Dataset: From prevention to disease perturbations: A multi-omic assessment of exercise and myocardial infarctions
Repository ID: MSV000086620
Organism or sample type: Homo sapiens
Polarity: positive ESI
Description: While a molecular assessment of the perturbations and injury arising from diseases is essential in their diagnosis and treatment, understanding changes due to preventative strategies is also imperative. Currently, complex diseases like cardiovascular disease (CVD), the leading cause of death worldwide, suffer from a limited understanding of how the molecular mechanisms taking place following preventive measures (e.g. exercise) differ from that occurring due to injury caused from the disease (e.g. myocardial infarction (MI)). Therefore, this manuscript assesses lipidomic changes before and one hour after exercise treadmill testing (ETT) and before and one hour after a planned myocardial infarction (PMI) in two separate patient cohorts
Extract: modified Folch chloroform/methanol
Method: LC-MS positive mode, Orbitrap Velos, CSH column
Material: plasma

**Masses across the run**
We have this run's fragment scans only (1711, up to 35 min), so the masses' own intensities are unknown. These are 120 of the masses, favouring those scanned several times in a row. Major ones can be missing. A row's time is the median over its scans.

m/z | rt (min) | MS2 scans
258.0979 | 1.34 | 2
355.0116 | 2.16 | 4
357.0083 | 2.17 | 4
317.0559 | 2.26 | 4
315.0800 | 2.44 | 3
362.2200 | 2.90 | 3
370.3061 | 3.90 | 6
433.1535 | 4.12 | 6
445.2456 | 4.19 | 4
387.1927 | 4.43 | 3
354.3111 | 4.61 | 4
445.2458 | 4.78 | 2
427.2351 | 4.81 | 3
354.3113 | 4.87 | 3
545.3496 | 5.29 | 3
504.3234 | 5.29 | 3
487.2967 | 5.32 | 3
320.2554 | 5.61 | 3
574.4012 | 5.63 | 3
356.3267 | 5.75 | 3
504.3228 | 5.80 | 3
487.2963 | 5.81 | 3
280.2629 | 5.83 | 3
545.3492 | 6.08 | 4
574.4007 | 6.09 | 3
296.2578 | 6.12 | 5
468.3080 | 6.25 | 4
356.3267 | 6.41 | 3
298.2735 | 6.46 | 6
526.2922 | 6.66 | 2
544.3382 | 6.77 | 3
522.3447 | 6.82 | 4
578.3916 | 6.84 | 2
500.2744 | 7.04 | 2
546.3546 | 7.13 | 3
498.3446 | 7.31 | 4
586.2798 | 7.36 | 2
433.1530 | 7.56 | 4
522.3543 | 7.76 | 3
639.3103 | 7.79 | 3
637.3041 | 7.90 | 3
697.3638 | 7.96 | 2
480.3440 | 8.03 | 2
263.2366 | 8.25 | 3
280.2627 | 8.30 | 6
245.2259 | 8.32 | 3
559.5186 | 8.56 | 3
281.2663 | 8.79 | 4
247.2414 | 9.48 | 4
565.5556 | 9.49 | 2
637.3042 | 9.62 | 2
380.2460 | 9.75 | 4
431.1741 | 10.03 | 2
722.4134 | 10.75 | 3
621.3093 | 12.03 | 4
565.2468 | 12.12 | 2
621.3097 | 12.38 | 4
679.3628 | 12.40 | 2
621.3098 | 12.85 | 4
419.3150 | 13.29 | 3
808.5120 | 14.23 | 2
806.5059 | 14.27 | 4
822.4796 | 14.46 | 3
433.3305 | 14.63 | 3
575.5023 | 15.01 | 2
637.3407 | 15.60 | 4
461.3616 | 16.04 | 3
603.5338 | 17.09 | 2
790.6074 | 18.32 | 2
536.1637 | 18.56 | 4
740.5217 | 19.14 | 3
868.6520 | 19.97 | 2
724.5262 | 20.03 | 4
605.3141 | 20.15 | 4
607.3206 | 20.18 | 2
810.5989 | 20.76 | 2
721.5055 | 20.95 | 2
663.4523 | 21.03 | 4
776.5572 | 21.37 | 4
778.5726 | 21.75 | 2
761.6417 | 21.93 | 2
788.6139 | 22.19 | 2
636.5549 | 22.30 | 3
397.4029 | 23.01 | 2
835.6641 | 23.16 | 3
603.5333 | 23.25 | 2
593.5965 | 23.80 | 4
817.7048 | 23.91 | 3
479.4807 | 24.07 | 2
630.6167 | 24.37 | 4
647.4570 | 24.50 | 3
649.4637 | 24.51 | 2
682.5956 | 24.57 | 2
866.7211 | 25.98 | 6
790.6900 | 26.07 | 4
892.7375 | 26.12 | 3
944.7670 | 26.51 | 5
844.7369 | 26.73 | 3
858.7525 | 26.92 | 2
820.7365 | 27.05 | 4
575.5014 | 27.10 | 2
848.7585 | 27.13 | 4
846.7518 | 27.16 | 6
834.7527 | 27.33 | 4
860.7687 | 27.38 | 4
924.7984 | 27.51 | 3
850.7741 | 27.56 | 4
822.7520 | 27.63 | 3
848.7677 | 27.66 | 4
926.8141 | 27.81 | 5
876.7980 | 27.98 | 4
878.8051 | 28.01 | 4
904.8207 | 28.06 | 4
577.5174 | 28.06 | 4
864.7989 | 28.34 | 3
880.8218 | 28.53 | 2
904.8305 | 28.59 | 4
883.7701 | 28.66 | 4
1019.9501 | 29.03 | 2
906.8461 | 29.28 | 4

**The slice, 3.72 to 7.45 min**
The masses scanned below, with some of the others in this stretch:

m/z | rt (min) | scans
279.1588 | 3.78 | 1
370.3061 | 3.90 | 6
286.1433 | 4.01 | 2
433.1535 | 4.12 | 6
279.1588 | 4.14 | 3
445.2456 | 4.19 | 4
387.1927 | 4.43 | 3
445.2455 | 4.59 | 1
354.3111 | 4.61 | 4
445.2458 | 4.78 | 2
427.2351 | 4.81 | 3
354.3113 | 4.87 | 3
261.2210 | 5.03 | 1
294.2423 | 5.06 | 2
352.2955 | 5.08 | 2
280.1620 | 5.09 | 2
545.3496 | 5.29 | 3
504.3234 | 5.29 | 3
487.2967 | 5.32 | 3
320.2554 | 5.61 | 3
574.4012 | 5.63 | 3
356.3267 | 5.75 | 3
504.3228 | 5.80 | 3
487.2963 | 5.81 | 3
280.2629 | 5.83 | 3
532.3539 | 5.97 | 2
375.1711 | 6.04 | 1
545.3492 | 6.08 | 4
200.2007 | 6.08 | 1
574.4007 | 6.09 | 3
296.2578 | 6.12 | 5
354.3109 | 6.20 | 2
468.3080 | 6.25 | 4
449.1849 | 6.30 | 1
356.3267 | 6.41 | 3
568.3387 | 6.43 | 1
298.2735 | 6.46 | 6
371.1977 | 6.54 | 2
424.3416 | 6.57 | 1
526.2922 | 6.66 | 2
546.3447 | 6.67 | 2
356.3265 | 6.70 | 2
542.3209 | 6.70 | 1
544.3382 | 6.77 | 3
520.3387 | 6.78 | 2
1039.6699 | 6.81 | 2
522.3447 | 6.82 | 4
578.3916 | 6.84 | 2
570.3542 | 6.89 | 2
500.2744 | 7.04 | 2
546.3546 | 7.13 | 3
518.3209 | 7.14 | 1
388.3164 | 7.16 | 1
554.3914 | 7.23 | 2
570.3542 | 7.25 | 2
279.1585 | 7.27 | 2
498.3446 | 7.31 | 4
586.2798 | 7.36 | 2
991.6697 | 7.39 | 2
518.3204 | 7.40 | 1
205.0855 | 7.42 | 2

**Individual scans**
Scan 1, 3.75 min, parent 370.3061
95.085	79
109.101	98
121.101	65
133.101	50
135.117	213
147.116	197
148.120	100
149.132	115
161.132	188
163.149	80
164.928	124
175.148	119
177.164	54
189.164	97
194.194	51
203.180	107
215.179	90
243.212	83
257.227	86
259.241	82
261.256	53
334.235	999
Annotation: Low-mass fragments fit 161.132 C12H17+, 149.132 C11H17+, 147.116 C11H15+, 135.117 C10H15+, 133.101 C10H13+, 121.101 C9H13+, 109.101 C8H13+.

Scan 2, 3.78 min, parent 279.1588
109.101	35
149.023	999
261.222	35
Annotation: Ion C16H23O4+, likely [M+H]+ of C16H22O4; structure open. Estimated probability 0.99.
Assigned peaks:
- 149.023: C8H5O3+

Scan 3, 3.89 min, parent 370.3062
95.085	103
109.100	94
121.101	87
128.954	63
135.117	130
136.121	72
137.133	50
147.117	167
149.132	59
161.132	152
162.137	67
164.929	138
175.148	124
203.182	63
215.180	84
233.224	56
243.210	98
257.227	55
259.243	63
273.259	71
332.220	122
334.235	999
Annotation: Low-mass fragments fit 161.132 C12H17+, 149.132 C11H17+, 147.117 C11H15+, 135.117 C10H15+, 121.101 C9H13+, 95.085 C7H11+.

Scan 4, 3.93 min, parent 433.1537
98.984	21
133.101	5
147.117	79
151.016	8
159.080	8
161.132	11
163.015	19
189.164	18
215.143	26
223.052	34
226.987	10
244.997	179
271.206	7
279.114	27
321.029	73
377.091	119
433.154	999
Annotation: Neutral losses: C4H8 to 377.091. Low-mass fragments fit 161.132 C12H17+, 147.117 C11H15+.

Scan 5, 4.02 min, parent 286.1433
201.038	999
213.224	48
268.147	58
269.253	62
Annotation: Best ion formula, uncertain: C17H20NO3+. Much of the strong signal is not assigned to this ion.

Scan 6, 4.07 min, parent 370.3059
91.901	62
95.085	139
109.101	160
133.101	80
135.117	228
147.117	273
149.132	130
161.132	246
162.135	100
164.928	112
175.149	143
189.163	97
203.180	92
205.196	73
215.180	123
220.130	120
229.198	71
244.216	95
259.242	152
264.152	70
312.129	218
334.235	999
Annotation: Low-mass fragments fit 161.132 C12H17+, 149.132 C11H17+, 147.117 C11H15+, 135.117 C10H15+, 133.101 C10H13+, 109.101 C8H13+, 95.085 C7H11+.

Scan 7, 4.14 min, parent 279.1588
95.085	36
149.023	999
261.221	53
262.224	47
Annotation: Ion C16H23O4+, likely [M+H]+ of C16H22O4; structure open. Estimated probability 0.99.
Assigned peaks:
- 149.023: C8H5O3+

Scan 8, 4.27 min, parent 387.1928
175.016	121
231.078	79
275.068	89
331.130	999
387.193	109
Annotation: Neutral losses: C4H8 to 331.130. Formula candidates: C19H32O6P+, score 0.22.

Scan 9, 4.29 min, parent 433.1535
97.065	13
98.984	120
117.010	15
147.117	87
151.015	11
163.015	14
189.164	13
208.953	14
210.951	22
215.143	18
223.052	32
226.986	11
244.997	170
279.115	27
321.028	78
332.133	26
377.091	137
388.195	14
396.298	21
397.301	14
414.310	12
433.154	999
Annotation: Low-mass fragments fit 147.117 C11H15+, 97.065 C6H9O+.

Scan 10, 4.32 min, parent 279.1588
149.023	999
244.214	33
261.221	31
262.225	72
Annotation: Ion C16H23O4+, likely [M+H]+ of C16H22O4; structure open. Estimated probability 0.98.
Assigned peaks:
- 149.023: C8H5O3+

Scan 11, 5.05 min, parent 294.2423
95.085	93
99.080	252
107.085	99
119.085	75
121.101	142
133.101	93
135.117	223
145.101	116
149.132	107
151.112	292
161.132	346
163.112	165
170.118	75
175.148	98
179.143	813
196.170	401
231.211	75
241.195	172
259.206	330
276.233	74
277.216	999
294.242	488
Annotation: Composition C18H32NO2+; not identified further. Estimated probability 0.99.
Assigned peaks:
- 294.242: C18H32NO2+ precursor
- 277.216: C18H29O2+
- 276.233: C18H30NO+
- 259.206: C18H27O+
- 241.195: C18H25+
- 231.211: C17H27+
- 196.170: C12H22NO+
- 179.143: C12H19O+
- 175.148: C13H19+
- 170.118: C9H16NO2+
- 163.112: C11H15O+
- 161.132: C12H17+
- 151.112: C10H15O+
- 149.132: C11H17+
- 145.101: C11H13+
- 135.117: C10H15+
- 133.101: C10H13+
- 121.101: C9H13+
- 119.085: C9H11+
- 107.085: C8H11+
- 99.080: C6H11O+
- 95.085: C7H11+

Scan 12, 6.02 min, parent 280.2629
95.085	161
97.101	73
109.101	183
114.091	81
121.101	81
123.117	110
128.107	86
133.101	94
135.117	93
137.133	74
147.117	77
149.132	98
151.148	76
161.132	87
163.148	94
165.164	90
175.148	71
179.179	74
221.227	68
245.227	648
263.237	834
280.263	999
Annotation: Likely the lipid FA 18:2 amide (C18H33NO, [M+H]+). Estimated probability 0.74.
Assigned peaks:
- 280.263: C18H34NO+ precursor
- 263.237: C18H31O+
- 245.227: C18H29+
- 221.227: C16H29+
- 179.179: C13H23+
- 165.164: C12H21+
- 163.148: C12H19+
- 151.148: C11H19+
- 149.132: C11H17+
- 147.117: C11H15+
- 137.133: C10H17+
- 135.117: C10H15+
- 133.101: C10H13+
- 128.107: C7H14NO+
- 123.117: C9H15+
- 121.101: C9H13+
- 114.091: C6H12NO+
- 109.101: C8H13+
- 97.101: C7H13+
- 95.085: C7H11+

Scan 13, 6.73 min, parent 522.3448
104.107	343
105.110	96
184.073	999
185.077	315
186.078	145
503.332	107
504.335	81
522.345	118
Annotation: Likely the lipid LPC 18:2 (C26H50NO7P, [M+H]+). The selected precursor is its M+2 isotope peak. Estimated probability 0.77.

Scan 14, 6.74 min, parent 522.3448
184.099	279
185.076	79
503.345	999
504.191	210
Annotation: Best ion formula, uncertain: C26H51NO7P+. The selected precursor is its M+2 isotope peak.

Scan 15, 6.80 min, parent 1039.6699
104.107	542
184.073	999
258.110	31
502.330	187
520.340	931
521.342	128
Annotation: Best ion formula, uncertain: C52H101N2O14P2+. Estimated probability 0.84.
Assigned peaks:
- 184.073: C5H15NO4P+
- 104.107: C5H14NO+

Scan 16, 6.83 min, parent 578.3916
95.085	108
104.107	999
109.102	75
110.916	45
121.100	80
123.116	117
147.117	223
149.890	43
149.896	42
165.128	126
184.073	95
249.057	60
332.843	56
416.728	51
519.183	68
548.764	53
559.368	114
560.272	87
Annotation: Low-mass fragments fit 147.117 C11H15+, 123.116 C9H15+, 109.102 C8H13+, 104.107 C5H14NO+, 95.085 C7H11+. Commonly read as 104.107 (choline), though other structures fit.

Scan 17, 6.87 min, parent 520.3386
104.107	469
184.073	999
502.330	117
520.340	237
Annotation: [M+H]+ of LPC 18:2, C26H50NO7P (rule-based lipid annotation).
Assigned peaks:
- 520.340: C26H51NO7P+ precursor
- 502.330: C26H49NO6P+
- 184.073: C5H15NO4P+
- 104.107: C5H14NO+

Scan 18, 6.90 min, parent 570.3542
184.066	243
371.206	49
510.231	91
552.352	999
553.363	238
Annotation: Best ion formula, uncertain: C30H53NO7P+. Much of the strong signal is not assigned to this ion.

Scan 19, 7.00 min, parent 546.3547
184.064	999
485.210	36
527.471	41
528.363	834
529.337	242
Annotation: Best ion formula, uncertain: C28H53NO7P+. This scan alone may not settle the call. Much of the strong signal is not assigned to this ion.

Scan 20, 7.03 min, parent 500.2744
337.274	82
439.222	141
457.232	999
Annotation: A weak lead: LPE 18:2, C23H44NO7P, [M+Na]+. Estimated probability 0.53.
Assigned peaks:
- 457.232: C21H39NaO7P+
- 439.222: C21H37NaO6P+
- 337.274: C21H37O3+

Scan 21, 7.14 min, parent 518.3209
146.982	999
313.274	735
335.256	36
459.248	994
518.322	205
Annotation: A weak lead: LPC 16:0, C24H50NO7P, [M+Na]+. Estimated probability 0.64.
Assigned peaks:
- 518.322: C24H50NNaO7P+ precursor
- 459.248: C21H41NaO7P+
- 313.274: C19H37O3+
- 146.982: C2H5NaO4P+

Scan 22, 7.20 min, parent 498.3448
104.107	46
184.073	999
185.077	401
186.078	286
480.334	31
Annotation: Best ion formula, uncertain: C24H51NO7P+. The selected precursor is its M+2 isotope peak. Estimated probability 0.73.

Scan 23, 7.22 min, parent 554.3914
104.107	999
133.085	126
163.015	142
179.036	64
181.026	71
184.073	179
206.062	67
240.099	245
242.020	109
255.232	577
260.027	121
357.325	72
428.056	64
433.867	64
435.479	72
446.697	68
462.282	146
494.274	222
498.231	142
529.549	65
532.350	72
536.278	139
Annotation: Best ion formula, uncertain: C26H57N3O7P+. This scan alone may not settle the call. Estimated probability 0.70.
Assigned peaks:
- 357.325: C24H41N2+
- 255.232: C16H31O2+
- 184.073: C5H15NO4P+
- 181.026: C5H10O5P+
- 104.107: C5H14NO+

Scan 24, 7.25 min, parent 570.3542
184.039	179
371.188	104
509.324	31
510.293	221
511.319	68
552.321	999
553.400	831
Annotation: Likely the lipid LPC 22:5 (C30H52NO7P, [M+H]+). This scan alone may not settle the call. Estimated probability 0.85.
Assigned peaks:
- 552.321: C30H49O7P+•
- 511.319: C28H48O6P+
- 184.039: C11H6NO2+

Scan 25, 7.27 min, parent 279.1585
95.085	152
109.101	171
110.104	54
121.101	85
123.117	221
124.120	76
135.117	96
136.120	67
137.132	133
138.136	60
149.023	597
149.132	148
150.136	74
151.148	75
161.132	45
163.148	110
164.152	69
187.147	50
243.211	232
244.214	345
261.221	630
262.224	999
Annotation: Ion C16H23O4+, likely [M+H]+ of C16H22O4; structure open.

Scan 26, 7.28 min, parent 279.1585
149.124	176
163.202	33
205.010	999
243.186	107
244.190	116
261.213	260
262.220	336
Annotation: Composition C16H23O4+; not identified further. This scan alone may not settle the call. Much of the strong signal is not assigned to this ion.

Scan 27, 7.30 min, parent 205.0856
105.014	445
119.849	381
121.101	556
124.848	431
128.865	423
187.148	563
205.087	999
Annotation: Best ion formula, uncertain: C12H13O3+. This scan alone may not settle the call.

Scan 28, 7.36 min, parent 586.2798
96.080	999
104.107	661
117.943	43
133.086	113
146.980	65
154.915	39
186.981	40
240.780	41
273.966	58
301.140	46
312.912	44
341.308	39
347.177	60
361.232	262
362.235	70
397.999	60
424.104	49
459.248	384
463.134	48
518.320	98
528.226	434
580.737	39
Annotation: Low-mass fragments fit 133.086 C6H13O3+, 104.107 C5H14NO+, 96.080 C6H10N+. Commonly read as 104.107 (choline), though other structures fit.

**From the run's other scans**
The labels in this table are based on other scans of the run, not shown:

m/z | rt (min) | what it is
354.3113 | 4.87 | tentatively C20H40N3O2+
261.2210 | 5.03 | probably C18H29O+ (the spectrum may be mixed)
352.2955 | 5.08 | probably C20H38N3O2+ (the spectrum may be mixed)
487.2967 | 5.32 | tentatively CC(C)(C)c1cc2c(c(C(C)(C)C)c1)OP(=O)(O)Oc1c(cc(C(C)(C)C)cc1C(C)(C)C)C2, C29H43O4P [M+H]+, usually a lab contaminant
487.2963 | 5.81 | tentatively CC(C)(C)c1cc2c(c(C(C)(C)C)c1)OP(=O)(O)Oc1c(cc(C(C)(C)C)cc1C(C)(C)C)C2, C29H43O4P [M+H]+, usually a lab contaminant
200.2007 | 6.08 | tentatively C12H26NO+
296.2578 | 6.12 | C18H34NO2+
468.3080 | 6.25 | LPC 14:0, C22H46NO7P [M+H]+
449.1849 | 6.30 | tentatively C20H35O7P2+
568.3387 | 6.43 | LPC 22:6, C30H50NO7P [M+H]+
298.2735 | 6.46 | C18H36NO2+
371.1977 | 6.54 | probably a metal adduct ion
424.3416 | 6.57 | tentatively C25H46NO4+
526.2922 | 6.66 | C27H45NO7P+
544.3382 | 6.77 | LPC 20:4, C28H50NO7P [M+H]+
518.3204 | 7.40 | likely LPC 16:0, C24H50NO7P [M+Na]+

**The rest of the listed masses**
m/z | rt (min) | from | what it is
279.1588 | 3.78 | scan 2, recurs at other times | probably C16H22O4 [M+H]+ (perhaps background, or a peak's tail)
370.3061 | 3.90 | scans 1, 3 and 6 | unknown
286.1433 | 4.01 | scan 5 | tentatively C17H20NO3+ (the spectrum may be mixed)
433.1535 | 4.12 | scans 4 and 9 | unknown
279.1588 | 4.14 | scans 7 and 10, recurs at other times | probably C16H22O4 [M+H]+ (perhaps background, or a peak's tail)
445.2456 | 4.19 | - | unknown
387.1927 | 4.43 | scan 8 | unknown
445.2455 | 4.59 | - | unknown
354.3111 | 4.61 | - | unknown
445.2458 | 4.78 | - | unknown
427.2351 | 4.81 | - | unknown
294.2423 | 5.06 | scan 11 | C18H32NO2+
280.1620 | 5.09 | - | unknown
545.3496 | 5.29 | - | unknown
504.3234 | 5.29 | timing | probably [M+NH4]+ of the molecule that gives 487.2967 (C29H43O4P), usually a lab contaminant
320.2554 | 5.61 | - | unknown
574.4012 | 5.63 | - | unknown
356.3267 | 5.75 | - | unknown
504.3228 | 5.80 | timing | probably [M+NH4]+ of the molecule that gives 487.2963 (C29H43O4P), usually a lab contaminant
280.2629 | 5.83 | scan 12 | likely FA 18:2 amide, C18H33NO [M+H]+
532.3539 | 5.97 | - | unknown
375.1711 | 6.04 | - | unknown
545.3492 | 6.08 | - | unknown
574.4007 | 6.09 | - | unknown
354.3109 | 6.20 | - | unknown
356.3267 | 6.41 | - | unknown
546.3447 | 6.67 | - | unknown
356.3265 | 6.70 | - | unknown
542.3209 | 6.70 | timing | probably [M+Na]+ of the molecule that gives 520.3387 (LPC 18:2)
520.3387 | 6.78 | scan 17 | LPC 18:2, C26H50NO7P [M+H]+
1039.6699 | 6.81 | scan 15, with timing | probably [2M+H]+ of the molecule that gives 520.3387 (LPC 18:2)
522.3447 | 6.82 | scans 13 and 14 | perhaps an isotope peak of C26H51NO7P+
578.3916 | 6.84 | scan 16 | unknown
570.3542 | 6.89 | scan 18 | tentatively C30H53NO7P+ (the spectrum may be mixed)
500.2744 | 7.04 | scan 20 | tentatively LPE 18:2, C23H44NO7P [M+Na]+
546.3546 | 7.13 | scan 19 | tentatively C28H53NO7P+ (the spectrum may be mixed)
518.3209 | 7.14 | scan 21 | tentatively LPC 16:0, C24H50NO7P [M+Na]+
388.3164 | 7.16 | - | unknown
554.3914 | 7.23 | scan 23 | tentatively C26H57N3O7P+
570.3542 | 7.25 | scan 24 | likely LPC 22:5, C30H52NO7P [M+H]+
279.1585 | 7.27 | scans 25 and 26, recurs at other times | probably C16H22O4 [M+H]+ (perhaps background, or a peak's tail)
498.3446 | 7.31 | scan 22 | perhaps an isotope peak of C24H51NO7P+
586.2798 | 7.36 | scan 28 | unknown
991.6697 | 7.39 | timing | probably [2M+H]+ of the molecule that gives 518.3204 (likely LPC 16:0)
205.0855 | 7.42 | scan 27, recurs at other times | tentatively C12H13O3+ (perhaps background, or a peak's tail)

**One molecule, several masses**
- At 5.32 min, 2 masses probably come from one molecule, tentatively CC(C)(C)c1cc2c(c(C(C)(C)C)c1)OP(=O)(O)Oc1c(cc(C(C)(C)C)cc1C(C)(C)C)C2 (C29H43O4P), usually a lab contaminant: 487.2967 [M+H]+ and 504.3234 [M+NH4]+.
- At 5.81 min, 2 masses probably come from one molecule, tentatively CC(C)(C)c1cc2c(c(C(C)(C)C)c1)OP(=O)(O)Oc1c(cc(C(C)(C)C)cc1C(C)(C)C)C2 (C29H43O4P), usually a lab contaminant: 487.2963 [M+H]+ and 504.3228 [M+NH4]+.
- At 6.78 min, 3 masses probably come from one molecule, LPC 18:2 (C26H50NO7P): 520.3387 [M+H]+, 542.3209 [M+Na]+ and 1039.6699 [2M+H]+.
- At 7.40 min, 2 masses probably come from one molecule, likely LPC 16:0 (C24H50NO7P): 518.3204 [M+Na]+ and 991.6697 [2M+H]+.